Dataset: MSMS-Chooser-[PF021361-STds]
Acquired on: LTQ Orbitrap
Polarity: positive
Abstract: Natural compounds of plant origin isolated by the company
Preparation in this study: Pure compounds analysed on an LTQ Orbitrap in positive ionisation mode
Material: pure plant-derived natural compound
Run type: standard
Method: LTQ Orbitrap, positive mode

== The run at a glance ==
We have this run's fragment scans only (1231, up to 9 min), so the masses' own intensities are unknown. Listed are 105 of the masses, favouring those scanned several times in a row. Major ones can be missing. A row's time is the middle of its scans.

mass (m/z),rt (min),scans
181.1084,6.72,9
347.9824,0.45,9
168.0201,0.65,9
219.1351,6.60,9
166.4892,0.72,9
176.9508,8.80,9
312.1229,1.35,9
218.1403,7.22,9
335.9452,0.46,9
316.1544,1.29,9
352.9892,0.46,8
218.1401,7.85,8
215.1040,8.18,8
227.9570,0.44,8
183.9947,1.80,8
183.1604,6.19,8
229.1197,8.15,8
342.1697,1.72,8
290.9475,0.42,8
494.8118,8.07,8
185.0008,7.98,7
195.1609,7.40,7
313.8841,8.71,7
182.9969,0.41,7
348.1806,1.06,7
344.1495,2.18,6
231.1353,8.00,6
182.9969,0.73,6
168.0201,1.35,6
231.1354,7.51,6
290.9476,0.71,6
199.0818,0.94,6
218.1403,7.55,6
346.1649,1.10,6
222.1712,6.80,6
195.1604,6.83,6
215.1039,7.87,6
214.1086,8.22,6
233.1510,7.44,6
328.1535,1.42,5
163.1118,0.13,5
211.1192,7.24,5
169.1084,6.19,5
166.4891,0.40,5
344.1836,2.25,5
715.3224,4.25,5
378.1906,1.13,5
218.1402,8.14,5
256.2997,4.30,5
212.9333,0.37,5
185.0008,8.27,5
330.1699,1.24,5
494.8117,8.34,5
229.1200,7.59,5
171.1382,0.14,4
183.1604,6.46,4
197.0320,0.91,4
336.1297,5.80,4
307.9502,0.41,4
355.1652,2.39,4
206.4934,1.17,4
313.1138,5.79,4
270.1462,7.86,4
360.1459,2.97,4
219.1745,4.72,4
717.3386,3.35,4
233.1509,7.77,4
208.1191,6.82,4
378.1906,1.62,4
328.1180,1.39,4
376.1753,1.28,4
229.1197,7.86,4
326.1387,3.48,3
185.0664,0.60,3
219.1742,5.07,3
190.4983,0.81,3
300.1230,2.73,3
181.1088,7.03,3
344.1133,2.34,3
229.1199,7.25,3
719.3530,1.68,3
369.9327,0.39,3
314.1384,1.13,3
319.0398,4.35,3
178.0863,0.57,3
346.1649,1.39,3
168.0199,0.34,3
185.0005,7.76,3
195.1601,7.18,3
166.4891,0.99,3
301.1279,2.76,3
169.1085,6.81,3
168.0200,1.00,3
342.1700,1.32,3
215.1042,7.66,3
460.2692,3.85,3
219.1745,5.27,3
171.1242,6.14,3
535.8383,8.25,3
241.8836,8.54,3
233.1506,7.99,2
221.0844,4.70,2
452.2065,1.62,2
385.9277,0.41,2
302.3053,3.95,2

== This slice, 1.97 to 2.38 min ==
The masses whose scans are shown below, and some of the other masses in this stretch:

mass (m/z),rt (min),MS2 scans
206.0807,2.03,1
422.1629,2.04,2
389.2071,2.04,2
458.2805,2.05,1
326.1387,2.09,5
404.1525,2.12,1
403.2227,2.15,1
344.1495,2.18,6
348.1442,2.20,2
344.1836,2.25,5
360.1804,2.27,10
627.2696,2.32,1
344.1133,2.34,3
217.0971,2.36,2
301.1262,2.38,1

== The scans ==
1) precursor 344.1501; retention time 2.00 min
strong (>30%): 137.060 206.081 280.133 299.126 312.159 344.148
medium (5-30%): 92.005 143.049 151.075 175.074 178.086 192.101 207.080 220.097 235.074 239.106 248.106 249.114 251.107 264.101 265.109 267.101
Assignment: [M+H]+ of C19H21NO5; a weak lead is N-formylreticuline, COc1ccc(CC2c3cc(O)c(OC)cc3CCN2C=O)cc1O or something close to it. Class: Isoquinolines and derivatives.
Annotated peaks:
344.148 C19H22NO5+ (precursor)
299.126 C18H19O4+
280.133 C18H18NO2+
267.101 C17H15O3+
264.101 C17H14NO2+
251.107 C17H15O2+
249.114 C14H17O4+
248.106 C17H14NO+
239.106 C16H15O2+
235.074 C16H11O2+
220.097 C12H14NO3+
207.080 C15H11O+
206.081 C11H12NO3+
192.101 C11H14NO2+
178.086 C10H12NO2+
175.074 C11H11O2+
151.075 C9H11O2+
143.049 C10H7O+
137.060 C8H9O2+

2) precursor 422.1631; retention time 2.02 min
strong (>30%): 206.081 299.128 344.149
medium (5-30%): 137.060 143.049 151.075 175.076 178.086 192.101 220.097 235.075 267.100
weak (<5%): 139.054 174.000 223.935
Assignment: Formula candidates: C21H28NO6S+, score 0.37; C24H24NO6+, score 0.11.

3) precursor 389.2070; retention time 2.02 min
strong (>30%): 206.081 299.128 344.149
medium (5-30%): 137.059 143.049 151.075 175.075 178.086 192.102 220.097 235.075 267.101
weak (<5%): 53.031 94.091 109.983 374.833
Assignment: Losses from the precursor: C2H7N to 344.149. Formula candidates: C21H29N2O5+, score 0.38.

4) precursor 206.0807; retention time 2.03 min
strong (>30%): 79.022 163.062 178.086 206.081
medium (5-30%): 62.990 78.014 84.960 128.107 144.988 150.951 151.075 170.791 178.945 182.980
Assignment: Ion formula probably C11H12NO3+. Possibly formed in the source.

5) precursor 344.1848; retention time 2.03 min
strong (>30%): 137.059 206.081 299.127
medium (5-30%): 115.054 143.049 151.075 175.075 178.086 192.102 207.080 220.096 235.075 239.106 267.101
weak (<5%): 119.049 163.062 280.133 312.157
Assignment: Ion formula probably C20H26NO4+.
Annotated peaks:
299.127 C18H19O4+
267.101 C17H15O3+
239.106 C16H15O2+
220.096 C12H14NO3+
206.081 C11H12NO3+
192.102 C11H14NO2+
178.086 C10H12NO2+
175.075 C11H11O2+
151.075 C9H11O2+
143.049 C10H7O+
137.059 C8H9O2+
115.054 C9H7+

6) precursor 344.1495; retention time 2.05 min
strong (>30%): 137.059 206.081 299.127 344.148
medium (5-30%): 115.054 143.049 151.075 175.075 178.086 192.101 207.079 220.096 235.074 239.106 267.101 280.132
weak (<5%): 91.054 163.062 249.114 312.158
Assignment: [M+H]+ of C19H21NO5; a weak lead is N-formylreticuline, COc1ccc(CC2c3cc(O)c(OC)cc3CCN2C=O)cc1O or something close to it. Class: Isoquinolines and derivatives.
Annotated peaks:
344.148 C19H22NO5+ (precursor)
299.127 C18H19O4+
280.132 C18H18NO2+
267.101 C17H15O3+
239.106 C16H15O2+
235.074 C16H11O2+
220.096 C12H14NO3+
207.079 C15H11O+
206.081 C11H12NO3+
192.101 C11H14NO2+
178.086 C10H12NO2+
175.075 C11H11O2+
151.075 C9H11O2+
143.049 C10H7O+
137.059 C8H9O2+
115.054 C9H7+

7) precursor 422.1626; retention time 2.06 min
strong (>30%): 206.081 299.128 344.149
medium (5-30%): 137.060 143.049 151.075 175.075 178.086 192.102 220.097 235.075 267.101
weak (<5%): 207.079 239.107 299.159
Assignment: Formula candidates: C24H24NO6+, score 0.17.

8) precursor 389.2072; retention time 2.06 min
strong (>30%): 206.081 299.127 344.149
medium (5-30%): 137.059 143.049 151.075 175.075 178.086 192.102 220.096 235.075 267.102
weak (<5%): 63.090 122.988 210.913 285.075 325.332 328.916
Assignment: Losses from the precursor: C2H7N to 344.149. Formula candidates: C21H29N2O5+, score 0.42.

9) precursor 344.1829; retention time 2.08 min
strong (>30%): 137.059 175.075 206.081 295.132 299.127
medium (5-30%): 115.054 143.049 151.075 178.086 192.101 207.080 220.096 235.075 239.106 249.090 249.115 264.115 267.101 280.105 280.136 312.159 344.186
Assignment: Ion formula probably C20H26NO4+.
Annotated peaks:
344.186 C20H26NO4+ (precursor)
312.159 C19H22NO3+
299.127 C18H19O4+
295.132 C19H19O3+
280.136 C18H18NO2+
267.101 C17H15O3+
249.090 C17H13O2+
239.106 C16H15O2+
220.096 C12H14NO3+
206.081 C11H12NO3+
192.101 C11H14NO2+
178.086 C10H12NO2+
175.075 C11H11O2+
151.075 C9H11O2+
143.049 C10H7O+
137.059 C8H9O2+
115.054 C9H7+

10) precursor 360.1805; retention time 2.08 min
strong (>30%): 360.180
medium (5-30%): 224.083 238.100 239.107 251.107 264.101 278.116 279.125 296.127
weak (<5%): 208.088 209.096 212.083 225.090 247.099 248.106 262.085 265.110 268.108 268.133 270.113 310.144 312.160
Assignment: Ion C20H26NO5+, likely [M+H]+ of C20H25NO5; structure open.
Annotated peaks:
360.180 C20H26NO5+ (precursor)
312.160 C19H22NO3+
310.144 C19H20NO3+
296.127 C18H18NO3+
279.125 C15H19O5+
278.116 C18H16NO2+
270.113 C16H16NO3+
268.133 C17H18NO2+
264.101 C17H14NO2+
262.085 C17H12NO2+
251.107 C17H15O2+
248.106 C17H14NO+
239.107 C16H15O2+
225.090 C15H13O2+
209.096 C15H13O+

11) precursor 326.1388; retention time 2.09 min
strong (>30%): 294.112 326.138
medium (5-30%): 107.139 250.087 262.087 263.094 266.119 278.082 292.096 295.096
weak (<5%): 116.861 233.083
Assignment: Ion C19H20NO4+, likely [M+H]+ of C19H19NO4; structure open.
Ranked candidates for C19H19NO4 [M+H]+:
18% COC(=O)c1ccccc1C1=NCCc2cc(OC)c(OC)cc21
6% COc1cc2ccnc(C(OC)c3ccc(O)cc3)c2cc1OC (in silico)
4% COC(=O)c1cc(OC)c(OC)cc1C1=NCCc2ccccc21
72% not listed
Annotated peaks:
326.138 C19H20NO4+ (precursor)
295.096 C18H15O4+
294.112 C18H16NO3+
292.096 C18H14NO3+
278.082 C17H12NO3+
266.119 C17H16NO2+
262.087 C17H12NO2+
250.087 C16H12NO2+

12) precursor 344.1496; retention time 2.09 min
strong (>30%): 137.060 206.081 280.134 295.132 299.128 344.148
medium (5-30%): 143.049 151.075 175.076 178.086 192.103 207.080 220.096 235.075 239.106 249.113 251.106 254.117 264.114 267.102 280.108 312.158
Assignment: [M+H]+ of C19H21NO5; a weak lead is N-formylreticuline, COc1ccc(CC2c3cc(O)c(OC)cc3CCN2C=O)cc1O or something close to it. Class: Isoquinolines and derivatives.
Annotated peaks:
344.148 C19H22NO5+ (precursor)
299.128 C18H19O4+
280.134 C18H18NO2+
267.102 C17H15O3+
254.117 C16H16NO2+
251.106 C17H15O2+
249.113 C14H17O4+
239.106 C16H15O2+
235.075 C16H11O2+
220.096 C12H14NO3+
207.080 C15H11O+
206.081 C11H12NO3+
192.103 C11H14NO2+
178.086 C10H12NO2+
175.076 C11H11O2+
151.075 C9H11O2+
143.049 C10H7O+
137.060 C8H9O2+

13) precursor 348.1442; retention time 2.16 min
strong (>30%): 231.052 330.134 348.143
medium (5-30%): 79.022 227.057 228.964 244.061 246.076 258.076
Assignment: [M+H]+, C18H21NO6, COc1c2ccoc2nc2c(OC)c(OCC(O)C(C)(C)O)ccc12, Evoxine [level 2]. Class: Organoheterocyclic compounds > Quinolines and derivatives.
Annotated peaks:
348.143 C18H22NO6+ (precursor)
330.134 C18H20NO5+
258.076 C14H12NO4+ (*COc1ccc2c(OC)c3ccoc3nc2c1OC)
246.076 C13H12NO4+ (*Oc1ccc2c(OC)c3ccoc3nc2c1OC)
244.061 C13H10NO4+ (*Oc1ccc2c(OC)c3ccoc3nc2c1OC)
227.057 C10H11O6+

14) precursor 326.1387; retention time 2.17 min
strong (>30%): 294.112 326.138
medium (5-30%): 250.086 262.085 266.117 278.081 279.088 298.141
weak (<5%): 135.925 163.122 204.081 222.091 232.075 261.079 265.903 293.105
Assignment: Ion C19H20NO4+, likely [M+H]+ of C19H19NO4; structure open.
Ranked candidates for C19H19NO4 [M+H]+:
18% COC(=O)c1ccccc1C1=NCCc2cc(OC)c(OC)cc21
6% COc1cc2ccnc(C(OC)c3ccc(O)cc3)c2cc1OC (in silico)
4% COC(=O)c1cc(OC)c(OC)cc1C1=NCCc2ccccc21
72% not listed
Annotated peaks:
326.138 C19H20NO4+ (precursor)
294.112 C18H16NO3+
278.081 C17H12NO3+
266.117 C17H16NO2+
262.085 C17H12NO2+
250.086 C16H12NO2+
232.075 C16H10NO+
222.091 C15H12NO+
204.081 C15H10N+

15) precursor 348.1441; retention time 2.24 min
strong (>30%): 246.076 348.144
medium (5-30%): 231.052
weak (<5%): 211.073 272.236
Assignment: The ion is C18H22NO6+. A better scan would help confirm this.
Ranked candidates for C18H21NO6 [M+H]+:
6% COc1cc2nc3occc3c(OC)c2cc1OCC(O)C(C)(C)O
5% COc1cc2c(OC)c3ccoc3nc2cc1OCC(O)C(C)(C)O
89% not listed
Annotated peaks:
348.144 C18H22NO6+ (precursor)
246.076 C13H12NO4+

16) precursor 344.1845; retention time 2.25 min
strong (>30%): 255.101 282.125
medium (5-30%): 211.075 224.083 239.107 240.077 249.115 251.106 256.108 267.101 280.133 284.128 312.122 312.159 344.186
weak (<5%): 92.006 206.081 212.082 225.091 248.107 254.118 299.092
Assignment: Reads as metal adduct ion.

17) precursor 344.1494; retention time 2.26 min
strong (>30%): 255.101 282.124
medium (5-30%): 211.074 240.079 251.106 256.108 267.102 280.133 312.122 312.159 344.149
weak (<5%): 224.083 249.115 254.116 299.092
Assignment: Ion C19H22NO5+, likely [M+H]+ of C19H21NO5; structure open.
Annotated peaks:
344.149 C19H22NO5+ (precursor)
312.122 C18H18NO4+
280.133 C18H18NO2+
267.102 C17H15O3+
255.101 C16H15O3+
251.106 C17H15O2+
211.074 C14H11O2+

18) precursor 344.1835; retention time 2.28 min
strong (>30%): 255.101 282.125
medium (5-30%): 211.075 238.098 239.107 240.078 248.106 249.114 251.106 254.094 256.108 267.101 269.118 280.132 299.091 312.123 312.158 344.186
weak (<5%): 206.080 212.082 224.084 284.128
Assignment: Reads as metal adduct ion.

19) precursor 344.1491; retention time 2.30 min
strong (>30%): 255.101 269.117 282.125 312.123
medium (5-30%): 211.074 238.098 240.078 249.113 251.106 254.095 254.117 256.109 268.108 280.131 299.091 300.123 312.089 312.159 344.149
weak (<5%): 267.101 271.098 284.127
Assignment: Ion C19H22NO5+, likely [M+H]+ of C19H21NO5; structure open.
Annotated peaks:
344.149 C19H22NO5+ (precursor)
312.123 C18H18NO4+
300.123 C17H18NO4+
299.091 C17H15O5+
271.098 C16H15O4+
269.117 C17H17O3+
267.101 C17H15O3+
255.101 C16H15O3+
254.117 C16H16NO2+
251.106 C17H15O2+
249.113 C14H17O4+
211.074 C14H11O2+

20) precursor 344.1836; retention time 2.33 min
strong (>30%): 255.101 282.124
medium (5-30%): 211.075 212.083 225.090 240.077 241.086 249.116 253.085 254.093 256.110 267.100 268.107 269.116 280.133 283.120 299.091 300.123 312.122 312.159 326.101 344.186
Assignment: Reads as metal adduct ion.

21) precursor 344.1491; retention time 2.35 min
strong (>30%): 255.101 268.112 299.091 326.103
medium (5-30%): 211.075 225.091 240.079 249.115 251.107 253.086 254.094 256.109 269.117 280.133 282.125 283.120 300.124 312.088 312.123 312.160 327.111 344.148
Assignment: Ion C19H22NO5+, likely [M+H]+ of C19H21NO5; structure open.
Annotated peaks:
344.148 C19H22NO5+ (precursor)
312.123 C18H18NO4+
300.124 C17H18NO4+
299.091 C17H15O5+
280.133 C18H18NO2+
255.101 C16H15O3+
253.086 C16H13O3+
251.107 C17H15O2+
225.091 C15H13O2+
211.075 C14H11O2+

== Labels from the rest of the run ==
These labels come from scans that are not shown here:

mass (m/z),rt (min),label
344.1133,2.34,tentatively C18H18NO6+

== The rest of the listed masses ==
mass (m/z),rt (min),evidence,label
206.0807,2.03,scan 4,tentatively C11H12NO3+
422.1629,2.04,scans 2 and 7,not assigned
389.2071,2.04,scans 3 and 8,not assigned
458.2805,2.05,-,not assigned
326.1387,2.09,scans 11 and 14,probably C19H19NO4 [M+H]+
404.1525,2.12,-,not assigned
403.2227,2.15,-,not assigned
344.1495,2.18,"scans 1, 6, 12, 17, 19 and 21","tentatively N-formylreticuline or an isomer, C19H21NO5 [M+H]+"
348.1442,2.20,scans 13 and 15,"putatively Evoxine, C18H21NO6 [M+H]+"
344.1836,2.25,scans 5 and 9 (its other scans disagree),tentatively C20H26NO4+
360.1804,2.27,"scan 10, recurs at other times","probably C20H25NO5 [M+H]+ (perhaps background, or a peak's tail)"
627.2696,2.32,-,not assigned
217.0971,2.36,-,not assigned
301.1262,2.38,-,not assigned